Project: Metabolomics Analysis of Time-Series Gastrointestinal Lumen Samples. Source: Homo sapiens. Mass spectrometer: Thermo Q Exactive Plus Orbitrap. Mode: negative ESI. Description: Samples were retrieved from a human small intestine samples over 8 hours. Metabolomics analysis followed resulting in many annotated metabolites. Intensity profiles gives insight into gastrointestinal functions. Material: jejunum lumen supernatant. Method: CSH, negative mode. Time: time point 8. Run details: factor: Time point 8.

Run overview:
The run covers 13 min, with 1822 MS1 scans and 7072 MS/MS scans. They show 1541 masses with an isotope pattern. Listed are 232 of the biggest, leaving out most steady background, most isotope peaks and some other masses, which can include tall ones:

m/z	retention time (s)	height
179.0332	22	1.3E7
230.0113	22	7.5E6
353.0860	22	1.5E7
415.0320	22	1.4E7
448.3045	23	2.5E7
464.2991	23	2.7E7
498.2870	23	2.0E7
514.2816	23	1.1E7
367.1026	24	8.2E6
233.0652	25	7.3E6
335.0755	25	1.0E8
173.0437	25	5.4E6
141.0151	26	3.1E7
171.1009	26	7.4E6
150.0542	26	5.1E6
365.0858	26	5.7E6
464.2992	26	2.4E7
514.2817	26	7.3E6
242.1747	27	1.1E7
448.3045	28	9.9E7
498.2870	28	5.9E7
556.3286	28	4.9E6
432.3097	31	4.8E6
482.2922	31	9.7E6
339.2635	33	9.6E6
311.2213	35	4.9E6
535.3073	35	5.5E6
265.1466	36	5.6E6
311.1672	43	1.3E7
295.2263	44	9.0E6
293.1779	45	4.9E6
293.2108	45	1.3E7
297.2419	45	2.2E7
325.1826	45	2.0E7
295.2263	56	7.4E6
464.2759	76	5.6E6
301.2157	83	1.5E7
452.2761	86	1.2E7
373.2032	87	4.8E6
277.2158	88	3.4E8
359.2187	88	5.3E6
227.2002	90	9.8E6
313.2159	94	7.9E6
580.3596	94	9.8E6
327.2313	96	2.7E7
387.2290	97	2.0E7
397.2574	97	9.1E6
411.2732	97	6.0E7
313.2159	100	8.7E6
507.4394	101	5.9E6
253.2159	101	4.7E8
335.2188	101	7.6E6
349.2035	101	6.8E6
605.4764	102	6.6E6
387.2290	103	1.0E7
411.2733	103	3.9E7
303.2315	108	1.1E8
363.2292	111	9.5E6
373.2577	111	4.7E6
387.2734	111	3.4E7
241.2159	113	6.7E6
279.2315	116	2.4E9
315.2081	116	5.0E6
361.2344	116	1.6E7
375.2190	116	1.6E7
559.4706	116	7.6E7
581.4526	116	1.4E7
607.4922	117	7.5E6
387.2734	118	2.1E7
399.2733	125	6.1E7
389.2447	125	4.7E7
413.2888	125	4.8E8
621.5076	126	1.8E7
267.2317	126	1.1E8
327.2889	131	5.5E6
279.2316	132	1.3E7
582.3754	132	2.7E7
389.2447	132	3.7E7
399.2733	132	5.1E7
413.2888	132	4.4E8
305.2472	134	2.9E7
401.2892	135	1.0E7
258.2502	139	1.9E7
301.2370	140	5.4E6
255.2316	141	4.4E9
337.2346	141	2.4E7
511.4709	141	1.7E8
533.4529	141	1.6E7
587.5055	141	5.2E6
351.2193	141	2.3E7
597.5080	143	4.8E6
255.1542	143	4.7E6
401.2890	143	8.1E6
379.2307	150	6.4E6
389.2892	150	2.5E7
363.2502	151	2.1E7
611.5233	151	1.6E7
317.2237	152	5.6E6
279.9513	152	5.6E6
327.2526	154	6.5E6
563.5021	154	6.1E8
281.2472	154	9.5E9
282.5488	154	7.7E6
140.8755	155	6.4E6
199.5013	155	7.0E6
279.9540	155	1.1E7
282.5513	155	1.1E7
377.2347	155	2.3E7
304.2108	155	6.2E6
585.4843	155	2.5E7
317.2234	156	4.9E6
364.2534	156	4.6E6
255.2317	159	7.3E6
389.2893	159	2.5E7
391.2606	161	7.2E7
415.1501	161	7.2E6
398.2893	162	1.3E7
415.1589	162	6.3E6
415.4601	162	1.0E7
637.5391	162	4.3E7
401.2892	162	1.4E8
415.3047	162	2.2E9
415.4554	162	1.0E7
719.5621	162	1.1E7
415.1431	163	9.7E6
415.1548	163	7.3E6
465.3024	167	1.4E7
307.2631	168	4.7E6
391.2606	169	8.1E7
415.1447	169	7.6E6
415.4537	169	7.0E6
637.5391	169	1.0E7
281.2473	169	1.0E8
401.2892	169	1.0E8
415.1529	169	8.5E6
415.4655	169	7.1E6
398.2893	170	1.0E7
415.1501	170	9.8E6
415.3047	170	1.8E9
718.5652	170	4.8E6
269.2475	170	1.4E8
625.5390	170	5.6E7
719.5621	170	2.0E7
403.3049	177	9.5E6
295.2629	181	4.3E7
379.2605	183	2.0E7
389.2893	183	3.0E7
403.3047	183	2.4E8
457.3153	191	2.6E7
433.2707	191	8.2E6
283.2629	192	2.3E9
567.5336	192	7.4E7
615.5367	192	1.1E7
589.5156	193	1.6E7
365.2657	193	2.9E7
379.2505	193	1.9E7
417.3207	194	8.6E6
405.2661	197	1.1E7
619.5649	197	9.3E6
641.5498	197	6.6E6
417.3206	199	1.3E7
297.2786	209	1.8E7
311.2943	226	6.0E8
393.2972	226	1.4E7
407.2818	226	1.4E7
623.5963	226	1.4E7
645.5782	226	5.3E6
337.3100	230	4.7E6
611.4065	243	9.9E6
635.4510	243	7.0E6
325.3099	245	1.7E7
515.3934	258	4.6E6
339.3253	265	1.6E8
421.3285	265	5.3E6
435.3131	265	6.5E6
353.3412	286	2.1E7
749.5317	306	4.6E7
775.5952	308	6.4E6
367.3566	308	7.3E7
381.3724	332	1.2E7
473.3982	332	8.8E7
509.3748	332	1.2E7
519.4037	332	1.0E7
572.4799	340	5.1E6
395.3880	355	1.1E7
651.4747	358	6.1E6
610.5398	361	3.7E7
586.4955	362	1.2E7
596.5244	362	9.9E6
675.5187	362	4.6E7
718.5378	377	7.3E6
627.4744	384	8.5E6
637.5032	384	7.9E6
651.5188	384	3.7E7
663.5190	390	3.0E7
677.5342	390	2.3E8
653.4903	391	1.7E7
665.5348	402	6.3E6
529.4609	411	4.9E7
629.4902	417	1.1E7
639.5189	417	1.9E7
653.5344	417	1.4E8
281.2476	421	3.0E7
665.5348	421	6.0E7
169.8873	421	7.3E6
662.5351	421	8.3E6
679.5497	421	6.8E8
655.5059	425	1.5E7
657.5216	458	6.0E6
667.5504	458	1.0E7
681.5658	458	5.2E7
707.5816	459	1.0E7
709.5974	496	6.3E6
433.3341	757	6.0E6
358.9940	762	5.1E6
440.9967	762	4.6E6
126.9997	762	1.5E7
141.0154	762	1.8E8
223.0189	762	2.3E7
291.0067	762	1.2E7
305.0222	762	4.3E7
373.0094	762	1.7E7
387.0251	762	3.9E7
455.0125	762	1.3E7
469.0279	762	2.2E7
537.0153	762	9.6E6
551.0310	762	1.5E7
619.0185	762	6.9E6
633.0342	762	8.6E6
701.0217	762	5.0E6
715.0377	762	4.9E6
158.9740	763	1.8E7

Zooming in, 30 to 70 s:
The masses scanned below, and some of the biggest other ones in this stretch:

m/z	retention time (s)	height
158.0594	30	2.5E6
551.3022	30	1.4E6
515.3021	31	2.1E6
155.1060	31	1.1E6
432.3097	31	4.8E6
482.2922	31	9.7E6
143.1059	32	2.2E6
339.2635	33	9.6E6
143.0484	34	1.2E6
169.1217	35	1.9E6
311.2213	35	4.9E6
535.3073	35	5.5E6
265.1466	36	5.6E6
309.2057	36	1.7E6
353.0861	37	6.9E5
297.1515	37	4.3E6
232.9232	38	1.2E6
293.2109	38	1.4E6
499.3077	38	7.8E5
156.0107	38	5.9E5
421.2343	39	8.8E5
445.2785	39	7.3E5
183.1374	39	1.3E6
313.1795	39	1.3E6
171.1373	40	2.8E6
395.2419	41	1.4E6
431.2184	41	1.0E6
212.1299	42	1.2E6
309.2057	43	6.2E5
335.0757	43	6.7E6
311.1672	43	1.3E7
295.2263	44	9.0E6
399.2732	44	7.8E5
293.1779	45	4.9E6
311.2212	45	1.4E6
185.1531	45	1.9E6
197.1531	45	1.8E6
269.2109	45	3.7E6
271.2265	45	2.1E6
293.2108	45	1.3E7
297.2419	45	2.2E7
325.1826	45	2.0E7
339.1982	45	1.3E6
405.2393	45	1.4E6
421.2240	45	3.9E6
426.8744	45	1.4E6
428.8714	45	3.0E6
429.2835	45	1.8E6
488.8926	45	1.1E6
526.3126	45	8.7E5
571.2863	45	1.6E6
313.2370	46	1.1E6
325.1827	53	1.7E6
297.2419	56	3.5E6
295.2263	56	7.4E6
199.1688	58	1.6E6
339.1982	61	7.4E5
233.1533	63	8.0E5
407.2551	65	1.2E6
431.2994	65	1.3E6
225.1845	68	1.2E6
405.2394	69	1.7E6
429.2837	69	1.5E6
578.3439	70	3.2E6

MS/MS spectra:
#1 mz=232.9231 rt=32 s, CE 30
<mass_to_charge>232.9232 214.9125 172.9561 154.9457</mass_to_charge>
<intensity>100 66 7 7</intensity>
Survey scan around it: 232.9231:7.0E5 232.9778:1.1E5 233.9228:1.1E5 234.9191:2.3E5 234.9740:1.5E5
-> Likely inorganic or metal-containing ion. Confidence 0.80.

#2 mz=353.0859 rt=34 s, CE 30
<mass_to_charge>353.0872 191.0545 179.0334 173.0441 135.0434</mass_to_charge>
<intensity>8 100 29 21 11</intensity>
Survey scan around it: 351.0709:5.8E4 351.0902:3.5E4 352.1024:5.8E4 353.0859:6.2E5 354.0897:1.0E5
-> Chlorogenic Acid, C16H18O9, [M-H]-, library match (level 2). SMILES O=C(C=Cc1ccc(O)c(O)c1)OC1CC(O)(C(=O)O)CC(O)C1O Could also be Cryptochlorogenic acid (O=C(C=Cc1ccc(O)c(O)c1)OC1C(O)CC(O)(C(=O)O)CC1O).
Peak assignments:
- 353.0872 = C16H17O9- (precursor)
- 191.0545 = C7H11O6-
- 179.0334 = C9H7O4-
- 173.0441 = C7H9O5-
- 135.0434 = C8H7O2-

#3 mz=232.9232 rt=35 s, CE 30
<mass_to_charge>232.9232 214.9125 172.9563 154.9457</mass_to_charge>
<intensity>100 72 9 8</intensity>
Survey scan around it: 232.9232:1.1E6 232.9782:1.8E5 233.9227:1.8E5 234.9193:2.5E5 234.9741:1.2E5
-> Likely inorganic or metal-containing ion. Confidence 0.80.

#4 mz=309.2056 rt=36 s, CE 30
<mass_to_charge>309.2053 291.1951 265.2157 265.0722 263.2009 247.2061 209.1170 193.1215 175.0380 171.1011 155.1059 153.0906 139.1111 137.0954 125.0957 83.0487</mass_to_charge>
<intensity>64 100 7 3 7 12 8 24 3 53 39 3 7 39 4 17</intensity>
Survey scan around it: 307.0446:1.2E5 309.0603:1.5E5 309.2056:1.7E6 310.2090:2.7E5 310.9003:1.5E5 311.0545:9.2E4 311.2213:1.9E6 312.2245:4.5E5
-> Composition C18H29O4-; not identified further. Confidence 1.00. Class: Fatty Acyls.
Peak assignments:
- 309.2053 = C18H29O4- (precursor)
- 291.1951 = C18H27O3- (loss of H2O)
- 265.2157 = C17H29O2- (loss of CO2)
- 263.2009 = C17H27O2- (loss of CH2O2)
- 247.2061 = C17H27O- (loss of CH2O3)
- 209.1170 = C12H17O3-
- 193.1215 = C12H17O2-
- 171.1011 = C9H15O3-
- 155.1059 = C9H15O2-
- 139.1111 = C9H15O-
- 137.0954 = C9H13O-
- 125.0957 = C8H13O-
- 83.0487 = C5H7O-

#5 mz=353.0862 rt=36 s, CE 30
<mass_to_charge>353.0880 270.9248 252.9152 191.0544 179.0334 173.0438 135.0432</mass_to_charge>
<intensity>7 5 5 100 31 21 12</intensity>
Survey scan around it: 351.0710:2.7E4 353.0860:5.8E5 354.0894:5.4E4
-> Level 2: Chlorogenic Acid | C16H18O9 | [M-H]- | C(=Cc1ccc(O)c(O)c1)C(=O)OC1CC(O)(C(=O)O)CC(O)C1O The spectrum does not separate it from Cryptochlorogenic acid (O=C(C=Cc1ccc(O)c(O)c1)OC1C(O)CC(O)(C(=O)O)CC1O). Belongs to Organooxygen compounds.
Peak assignments:
- 353.0880 = C16H17O9- (precursor)
- 191.0544 = C7H11O6-
- 179.0334 = C9H7O4-
- 173.0438 = C7H9O5-
- 135.0432 = C8H7O2-

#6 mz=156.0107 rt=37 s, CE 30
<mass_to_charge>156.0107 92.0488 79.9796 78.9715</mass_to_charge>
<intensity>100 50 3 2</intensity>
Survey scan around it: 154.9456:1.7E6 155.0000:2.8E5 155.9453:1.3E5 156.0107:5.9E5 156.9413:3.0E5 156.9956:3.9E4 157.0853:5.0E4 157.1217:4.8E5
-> Ranked ion formulas (unconfirmed): C6H6NO2S-, score 0.77. Top candidate: [M-H]- of C6H7NO2S.

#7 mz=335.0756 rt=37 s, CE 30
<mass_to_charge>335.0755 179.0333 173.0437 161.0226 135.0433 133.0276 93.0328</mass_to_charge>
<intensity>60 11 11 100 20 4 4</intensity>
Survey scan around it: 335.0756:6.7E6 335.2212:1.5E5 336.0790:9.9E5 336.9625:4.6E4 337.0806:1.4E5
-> Ion C16H15O8-, likely [M-H]- of C16H16O8; structure open. Confidence 0.87. Class: Cinnamic acids and derivatives.
Peak assignments:
- 335.0755 = C16H15O8- (precursor)
- 179.0333 = C9H7O4-
- 173.0437 = C7H9O5-
- 161.0226 = C9H5O3-
- 135.0433 = C8H7O2-
- 93.0328 = C6H5O-
Structure candidates for C16H16O8 [M-H]-, most likely first:
- 3-Caffeoylquinic acid lactone, O=C(C=Cc1ccc(O)c(O)c1)OC1CC2(O)CC(OC2=O)C1O, p=0.10
- 4-Caffeoyl-1,5-quinide, O=C(C=Cc1ccc(O)c(O)c1)OC1C(O)CC2(O)CC1OC2=O, p=0.09
- 4-o-caffeoylshikimic acid, O=C(C=Cc1ccc(O)c(O)c1)OC1C(O)C=C(C(=O)O)CC1O, p=0.04
- Dactylifric acid, O=C(C=Cc1ccc(O)c(O)c1)OC1C=C(C(=O)O)CC(O)C1O, p=0.04
- O=C(C=Cc1ccc(O)c(O)c1)OC1CC2(O)CC(O)C1OC2=O, p=0.03
- other, p=0.70

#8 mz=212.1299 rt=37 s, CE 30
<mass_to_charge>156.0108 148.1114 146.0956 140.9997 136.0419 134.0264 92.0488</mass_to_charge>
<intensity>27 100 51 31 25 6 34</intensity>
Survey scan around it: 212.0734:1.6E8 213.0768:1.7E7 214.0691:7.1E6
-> Ranked ion formulas (unconfirmed): C11H18NO3-, score 0.46. The spectrum may be mixed.

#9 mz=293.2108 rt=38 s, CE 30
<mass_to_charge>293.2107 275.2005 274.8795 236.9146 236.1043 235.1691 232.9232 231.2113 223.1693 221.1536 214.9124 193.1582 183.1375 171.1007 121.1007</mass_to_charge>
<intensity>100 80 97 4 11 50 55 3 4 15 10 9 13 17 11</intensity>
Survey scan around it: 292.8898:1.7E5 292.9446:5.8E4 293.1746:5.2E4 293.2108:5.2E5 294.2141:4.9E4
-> Ion C18H29O3-, likely [M-H]- of C18H30O3; structure open. Confidence 0.96.
Peak assignments:
- 293.2107 = C18H29O3- (precursor)
- 275.2005 = C18H27O2- (loss of H2O)
- 235.1691 = C15H23O2- (loss of C3H6O)
- 223.1693 = C14H23O2- (loss of C4H6O)
- 221.1536 = C14H21O2- (loss of C4H8O)
- 193.1582 = C13H21O-
- 183.1375 = C11H19O2-
- 171.1007 = C9H15O3-
- 121.1007 = C9H13-

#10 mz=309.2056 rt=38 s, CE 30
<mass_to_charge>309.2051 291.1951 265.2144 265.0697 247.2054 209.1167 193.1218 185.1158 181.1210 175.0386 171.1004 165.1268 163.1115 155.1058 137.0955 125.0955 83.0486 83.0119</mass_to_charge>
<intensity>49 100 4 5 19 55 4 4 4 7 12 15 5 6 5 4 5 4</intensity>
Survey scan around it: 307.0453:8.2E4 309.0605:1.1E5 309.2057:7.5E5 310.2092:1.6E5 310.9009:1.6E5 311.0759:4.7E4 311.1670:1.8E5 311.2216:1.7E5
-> Composition C18H29O4-; not identified further. Confidence 0.99.
Peak assignments:
- 309.2051 = C18H29O4- (precursor)
- 291.1951 = C18H27O3- (loss of H2O)
- 247.2054 = C17H27O- (loss of CH2O3)
- 209.1167 = C12H17O3-
- 193.1218 = C12H17O2-
- 185.1158 = C10H17O3-
- 181.1210 = C11H17O2-
- 171.1004 = C9H15O3-
- 165.1268 = C11H17O-
- 163.1115 = C11H15O-
- 155.1058 = C9H15O2-
- 137.0955 = C9H13O-
- 83.0486 = C5H7O-

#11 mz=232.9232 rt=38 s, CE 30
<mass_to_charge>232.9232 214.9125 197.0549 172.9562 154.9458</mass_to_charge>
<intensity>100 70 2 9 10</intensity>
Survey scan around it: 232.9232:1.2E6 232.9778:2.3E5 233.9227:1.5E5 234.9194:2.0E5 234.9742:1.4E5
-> Likely inorganic or metal-containing ion. Confidence 0.80.

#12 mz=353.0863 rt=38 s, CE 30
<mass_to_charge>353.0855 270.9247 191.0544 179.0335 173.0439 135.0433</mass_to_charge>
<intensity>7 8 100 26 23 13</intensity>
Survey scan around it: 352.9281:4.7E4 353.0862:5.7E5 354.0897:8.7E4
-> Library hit: Chlorogenic Acid; C16H18O9; [M-H]-; C1(O)CC(O)(C(=O)O)CC(OC(=O)C=Cc2ccc(O)c(O)c2)C1O. Could also be Cryptochlorogenic acid (O=C(C=Cc1ccc(O)c(O)c1)OC1C(O)CC(O)(C(=O)O)CC1O).
Peak assignments:
- 353.0855 = C16H17O9- (precursor)
- 191.0544 = C7H11O6-
- 179.0335 = C9H7O4-
- 173.0439 = C7H9O5-
- 135.0433 = C8H7O2-

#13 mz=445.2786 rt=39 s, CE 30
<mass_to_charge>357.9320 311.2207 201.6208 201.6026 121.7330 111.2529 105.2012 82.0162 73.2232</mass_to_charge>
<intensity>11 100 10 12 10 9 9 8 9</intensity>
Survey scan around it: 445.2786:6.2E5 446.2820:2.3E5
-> Best ion formula, uncertain: C23H41O8-. Confidence 0.64.
Peak assignments:
- 311.2207 = C18H31O4-

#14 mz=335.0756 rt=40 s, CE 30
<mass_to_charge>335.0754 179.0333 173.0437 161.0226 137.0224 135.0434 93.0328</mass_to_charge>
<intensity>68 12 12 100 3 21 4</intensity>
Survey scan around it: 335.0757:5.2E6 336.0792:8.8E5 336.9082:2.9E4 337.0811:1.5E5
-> Ion C16H15O8-, likely [M-H]- of C16H16O8; structure open. Confidence 0.87.
Peak assignments:
- 335.0754 = C16H15O8- (precursor)
- 179.0333 = C9H7O4-
- 173.0437 = C7H9O5-
- 161.0226 = C9H5O3-
- 135.0434 = C8H7O2-
- 93.0328 = C6H5O-
Structure candidates for C16H16O8 [M-H]-, most likely first:
- 3-Caffeoylquinic acid lactone, O=C(C=Cc1ccc(O)c(O)c1)OC1CC2(O)CC(OC2=O)C1O, p=0.10
- 4-Caffeoyl-1,5-quinide, O=C(C=Cc1ccc(O)c(O)c1)OC1C(O)CC2(O)CC1OC2=O, p=0.09
- 4-o-caffeoylshikimic acid, O=C(C=Cc1ccc(O)c(O)c1)OC1C(O)C=C(C(=O)O)CC1O, p=0.04
- Dactylifric acid, O=C(C=Cc1ccc(O)c(O)c1)OC1C=C(C(=O)O)CC(O)C1O, p=0.04
- O=C(C=Cc1ccc(O)c(O)c1)OC1CC2(O)CC(O)C1OC2=O, p=0.03
- other, p=0.70

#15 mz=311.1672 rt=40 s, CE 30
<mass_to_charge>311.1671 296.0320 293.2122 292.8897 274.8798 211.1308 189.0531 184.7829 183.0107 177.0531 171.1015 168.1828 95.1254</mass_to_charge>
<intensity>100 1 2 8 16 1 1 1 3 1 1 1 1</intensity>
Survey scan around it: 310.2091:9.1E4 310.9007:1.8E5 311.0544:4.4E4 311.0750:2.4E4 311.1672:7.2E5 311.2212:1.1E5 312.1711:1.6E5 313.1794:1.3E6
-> Best ion formula, uncertain: C17H27O3S-. This scan alone may not settle the call.

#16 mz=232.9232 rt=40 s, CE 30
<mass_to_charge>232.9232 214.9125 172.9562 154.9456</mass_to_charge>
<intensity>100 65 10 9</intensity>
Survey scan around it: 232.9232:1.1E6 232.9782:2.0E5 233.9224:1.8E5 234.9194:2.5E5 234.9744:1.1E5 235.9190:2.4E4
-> Likely inorganic or metal-containing ion. Confidence 0.80.

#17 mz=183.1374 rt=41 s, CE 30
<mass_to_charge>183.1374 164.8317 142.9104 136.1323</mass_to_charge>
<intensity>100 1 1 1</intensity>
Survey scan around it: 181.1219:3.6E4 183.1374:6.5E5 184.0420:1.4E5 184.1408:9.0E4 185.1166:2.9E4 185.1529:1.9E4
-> Best ion formula, uncertain: C11H19O2-.

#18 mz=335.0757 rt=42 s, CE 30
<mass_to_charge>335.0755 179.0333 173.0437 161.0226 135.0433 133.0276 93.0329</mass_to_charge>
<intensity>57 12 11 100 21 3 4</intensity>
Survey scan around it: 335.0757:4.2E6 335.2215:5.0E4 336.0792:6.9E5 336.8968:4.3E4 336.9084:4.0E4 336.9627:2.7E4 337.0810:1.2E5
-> Ion C16H15O8-, likely [M-H]- of C16H16O8; structure open. Confidence 0.87. Class: Cinnamic acids and derivatives.
Peak assignments:
- 335.0755 = C16H15O8- (precursor)
- 179.0333 = C9H7O4-
- 173.0437 = C7H9O5-
- 161.0226 = C9H5O3-
- 135.0433 = C8H7O2-
- 93.0329 = C6H5O-
Structure candidates for C16H16O8 [M-H]-, most likely first:
- 3-Caffeoylquinic acid lactone, O=C(C=Cc1ccc(O)c(O)c1)OC1CC2(O)CC(OC2=O)C1O, p=0.10
- 4-Caffeoyl-1,5-quinide, O=C(C=Cc1ccc(O)c(O)c1)OC1C(O)CC2(O)CC1OC2=O, p=0.09
- 4-o-caffeoylshikimic acid, O=C(C=Cc1ccc(O)c(O)c1)OC1C(O)C=C(C(=O)O)CC1O, p=0.04
- Dactylifric acid, O=C(C=Cc1ccc(O)c(O)c1)OC1C=C(C(=O)O)CC(O)C1O, p=0.04
- O=C(C=Cc1ccc(O)c(O)c1)OC1CC2(O)CC(O)C1OC2=O, p=0.03
- other, p=0.70

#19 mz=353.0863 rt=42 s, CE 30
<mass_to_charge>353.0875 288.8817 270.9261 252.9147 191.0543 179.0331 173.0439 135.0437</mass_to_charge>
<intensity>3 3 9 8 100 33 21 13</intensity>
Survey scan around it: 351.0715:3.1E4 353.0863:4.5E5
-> Composition C16H17O9-; not identified further. Confidence 1.00. Class: Cinnamic acids and derivatives.
Peak assignments:
- 353.0875 = C16H17O9- (precursor)
- 191.0543 = C7H11O6-
- 179.0331 = C9H7O4-
- 173.0439 = C7H9O5-
- 135.0437 = C8H7O2-

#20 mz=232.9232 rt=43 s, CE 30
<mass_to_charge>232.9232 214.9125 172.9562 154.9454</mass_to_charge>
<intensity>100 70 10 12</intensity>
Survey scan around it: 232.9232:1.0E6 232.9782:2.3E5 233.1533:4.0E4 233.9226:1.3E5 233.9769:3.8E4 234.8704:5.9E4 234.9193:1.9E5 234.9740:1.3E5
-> Likely inorganic or metal-containing ion. Confidence 0.80.

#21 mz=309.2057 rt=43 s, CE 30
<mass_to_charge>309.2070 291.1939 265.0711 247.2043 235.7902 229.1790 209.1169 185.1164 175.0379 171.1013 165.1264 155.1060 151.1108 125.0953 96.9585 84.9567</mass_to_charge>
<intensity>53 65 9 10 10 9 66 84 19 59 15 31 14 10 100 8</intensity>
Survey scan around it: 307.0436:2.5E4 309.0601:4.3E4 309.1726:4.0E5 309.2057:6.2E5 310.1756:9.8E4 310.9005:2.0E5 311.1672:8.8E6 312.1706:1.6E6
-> Composition C18H29O4-; not identified further. Confidence 1.00.
Peak assignments:
- 309.2070 = C18H29O4- (precursor)
- 291.1939 = C18H27O3- (loss of H2O)
- 247.2043 = C17H27O- (loss of CH2O3)
- 229.1790 = C13H25O3- (loss of C5H4O)
- 209.1169 = C12H17O3-
- 185.1164 = C10H17O3-
- 171.1013 = C9H15O3-
- 165.1264 = C11H17O-
- 155.1060 = C9H15O2-
- 151.1108 = C10H15O-
- 125.0953 = C8H13O-

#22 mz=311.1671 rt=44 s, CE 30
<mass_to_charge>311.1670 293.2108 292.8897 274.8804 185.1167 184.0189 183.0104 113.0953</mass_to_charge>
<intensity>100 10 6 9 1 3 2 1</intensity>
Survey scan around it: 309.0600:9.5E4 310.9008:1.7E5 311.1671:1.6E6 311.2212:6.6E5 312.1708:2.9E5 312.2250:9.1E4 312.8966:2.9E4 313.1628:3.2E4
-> Best ion formula, uncertain: C17H27O3S-. This scan alone may not settle the call.

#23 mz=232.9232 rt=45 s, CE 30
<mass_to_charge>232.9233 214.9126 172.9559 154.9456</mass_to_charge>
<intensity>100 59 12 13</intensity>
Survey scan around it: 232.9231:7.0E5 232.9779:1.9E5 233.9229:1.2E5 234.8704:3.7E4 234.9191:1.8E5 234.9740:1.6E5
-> Likely inorganic or metal-containing ion. Confidence 0.80.

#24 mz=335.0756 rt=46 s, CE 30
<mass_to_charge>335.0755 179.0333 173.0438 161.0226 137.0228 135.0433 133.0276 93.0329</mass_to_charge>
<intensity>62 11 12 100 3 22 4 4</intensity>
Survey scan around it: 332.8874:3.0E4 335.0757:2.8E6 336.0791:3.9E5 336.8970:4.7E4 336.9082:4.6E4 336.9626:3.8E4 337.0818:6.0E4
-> Ion C16H15O8-, likely [M-H]- of C16H16O8; structure open. Confidence 0.87. Class: Cinnamic acids and derivatives.
Peak assignments:
- 335.0755 = C16H15O8- (precursor)
- 179.0333 = C9H7O4-
- 173.0438 = C7H9O5-
- 161.0226 = C9H5O3-
- 135.0433 = C8H7O2-
- 133.0276 = C8H5O2-
Structure candidates for C16H16O8 [M-H]-, most likely first:
- 3-Caffeoylquinic acid lactone, O=C(C=Cc1ccc(O)c(O)c1)OC1CC2(O)CC(OC2=O)C1O, p=0.10
- 4-Caffeoyl-1,5-quinide, O=C(C=Cc1ccc(O)c(O)c1)OC1C(O)CC2(O)CC1OC2=O, p=0.09
- 4-o-caffeoylshikimic acid, O=C(C=Cc1ccc(O)c(O)c1)OC1C(O)C=C(C(=O)O)CC1O, p=0.04
- Dactylifric acid, O=C(C=Cc1ccc(O)c(O)c1)OC1C=C(C(=O)O)CC(O)C1O, p=0.04
- O=C(C=Cc1ccc(O)c(O)c1)OC1CC2(O)CC(O)C1OC2=O, p=0.03
- other, p=0.70

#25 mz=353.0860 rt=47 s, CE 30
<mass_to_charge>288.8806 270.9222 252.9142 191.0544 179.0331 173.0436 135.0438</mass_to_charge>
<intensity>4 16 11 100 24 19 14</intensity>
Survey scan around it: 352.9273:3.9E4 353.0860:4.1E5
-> C16H18O9, [M-H]-: Chlorogenic Acid or an isomer (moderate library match). Oc1ccc(C=CC(=O)OC2CC(O)(C(=O)O)CC(O)C2O)cc1O.
Peak assignments:
- 191.0544 = C7H11O6-
- 179.0331 = C9H7O4-
- 173.0436 = C7H9O5-
- 135.0438 = C8H7O2-

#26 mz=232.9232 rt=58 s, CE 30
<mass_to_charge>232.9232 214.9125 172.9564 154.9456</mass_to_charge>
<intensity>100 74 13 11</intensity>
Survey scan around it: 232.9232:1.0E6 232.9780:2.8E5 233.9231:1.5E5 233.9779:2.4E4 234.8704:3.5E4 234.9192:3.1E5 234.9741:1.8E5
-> Likely inorganic or metal-containing ion. Confidence 0.80.

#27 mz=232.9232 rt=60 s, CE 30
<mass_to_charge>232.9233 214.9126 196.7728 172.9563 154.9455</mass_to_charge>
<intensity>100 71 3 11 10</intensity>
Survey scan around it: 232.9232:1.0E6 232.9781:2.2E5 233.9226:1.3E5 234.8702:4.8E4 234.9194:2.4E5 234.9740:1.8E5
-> Likely inorganic or metal-containing ion. Confidence 0.80.

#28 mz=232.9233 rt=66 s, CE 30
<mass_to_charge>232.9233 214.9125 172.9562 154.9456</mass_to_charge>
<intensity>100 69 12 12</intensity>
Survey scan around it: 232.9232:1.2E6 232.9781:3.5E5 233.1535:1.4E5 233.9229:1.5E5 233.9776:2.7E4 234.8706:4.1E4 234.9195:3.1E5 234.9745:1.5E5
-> Likely inorganic or metal-containing ion. Confidence 0.80.

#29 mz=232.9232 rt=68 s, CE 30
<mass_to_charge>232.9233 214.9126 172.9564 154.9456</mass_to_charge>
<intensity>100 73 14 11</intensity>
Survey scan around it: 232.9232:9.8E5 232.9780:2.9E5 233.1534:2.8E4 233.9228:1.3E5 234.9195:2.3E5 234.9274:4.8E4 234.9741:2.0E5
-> Likely inorganic or metal-containing ion. Confidence 0.80.

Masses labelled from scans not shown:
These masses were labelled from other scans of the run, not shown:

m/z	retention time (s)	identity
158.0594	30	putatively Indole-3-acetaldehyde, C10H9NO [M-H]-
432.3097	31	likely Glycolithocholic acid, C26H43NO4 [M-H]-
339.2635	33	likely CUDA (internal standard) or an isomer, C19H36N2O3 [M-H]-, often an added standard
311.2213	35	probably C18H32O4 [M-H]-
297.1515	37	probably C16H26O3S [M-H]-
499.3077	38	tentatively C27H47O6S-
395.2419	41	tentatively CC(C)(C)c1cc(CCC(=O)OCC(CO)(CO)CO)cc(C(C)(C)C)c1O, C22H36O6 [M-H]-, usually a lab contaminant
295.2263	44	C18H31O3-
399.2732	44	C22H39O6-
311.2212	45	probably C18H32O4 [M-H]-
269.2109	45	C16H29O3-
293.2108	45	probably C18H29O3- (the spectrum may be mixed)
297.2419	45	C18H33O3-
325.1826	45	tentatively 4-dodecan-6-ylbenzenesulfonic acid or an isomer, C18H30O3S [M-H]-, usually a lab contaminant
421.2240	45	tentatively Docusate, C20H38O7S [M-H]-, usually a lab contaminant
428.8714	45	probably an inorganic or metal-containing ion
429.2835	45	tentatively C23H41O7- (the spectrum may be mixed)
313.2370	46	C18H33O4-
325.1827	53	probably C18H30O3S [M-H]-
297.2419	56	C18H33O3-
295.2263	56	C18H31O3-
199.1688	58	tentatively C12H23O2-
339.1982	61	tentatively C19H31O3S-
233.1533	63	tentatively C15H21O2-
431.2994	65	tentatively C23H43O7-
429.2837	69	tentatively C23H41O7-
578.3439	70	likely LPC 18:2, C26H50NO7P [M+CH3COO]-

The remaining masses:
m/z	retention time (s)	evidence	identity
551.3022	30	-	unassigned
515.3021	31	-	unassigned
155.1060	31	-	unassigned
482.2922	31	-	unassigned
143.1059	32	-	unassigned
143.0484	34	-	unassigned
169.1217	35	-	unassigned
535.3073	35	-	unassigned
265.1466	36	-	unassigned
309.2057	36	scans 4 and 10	C18H29O4-
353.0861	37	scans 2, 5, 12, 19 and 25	putatively Chlorogenic Acid or an isomer, C16H18O9 [M-H]-
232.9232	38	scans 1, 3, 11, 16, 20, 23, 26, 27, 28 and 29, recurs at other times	probably an inorganic or metal-containing ion (perhaps background, or a peak's tail)
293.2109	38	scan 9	probably C18H30O3 [M-H]-
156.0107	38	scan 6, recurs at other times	unassigned (perhaps background, or a peak's tail)
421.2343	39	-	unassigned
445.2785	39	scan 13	tentatively C23H41O8-
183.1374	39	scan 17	tentatively C11H19O2-
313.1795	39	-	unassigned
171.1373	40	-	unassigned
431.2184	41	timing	probably [M+Cl]- of the molecule that gives 395.2419 (C22H36O6), usually a lab contaminant
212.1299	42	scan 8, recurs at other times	unassigned (perhaps background, or a peak's tail)
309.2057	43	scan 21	C18H29O4-
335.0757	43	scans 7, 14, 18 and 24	probably C16H16O8 [M-H]-
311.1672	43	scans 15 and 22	tentatively C17H27O3S-
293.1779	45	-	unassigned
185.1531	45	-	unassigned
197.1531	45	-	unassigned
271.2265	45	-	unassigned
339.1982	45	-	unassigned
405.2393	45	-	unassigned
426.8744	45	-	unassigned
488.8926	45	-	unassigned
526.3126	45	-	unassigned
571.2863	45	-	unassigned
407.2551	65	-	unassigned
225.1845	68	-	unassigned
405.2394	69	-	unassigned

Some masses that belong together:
- At 41 s, 2 masses probably come from one molecule, tentatively CC(C)(C)c1cc(CCC(=O)OCC(CO)(CO)CO)cc(C(C)(C)C)c1O (C22H36O6), usually a lab contaminant: 395.2419 [M-H]- and 431.2184 [M+Cl]-.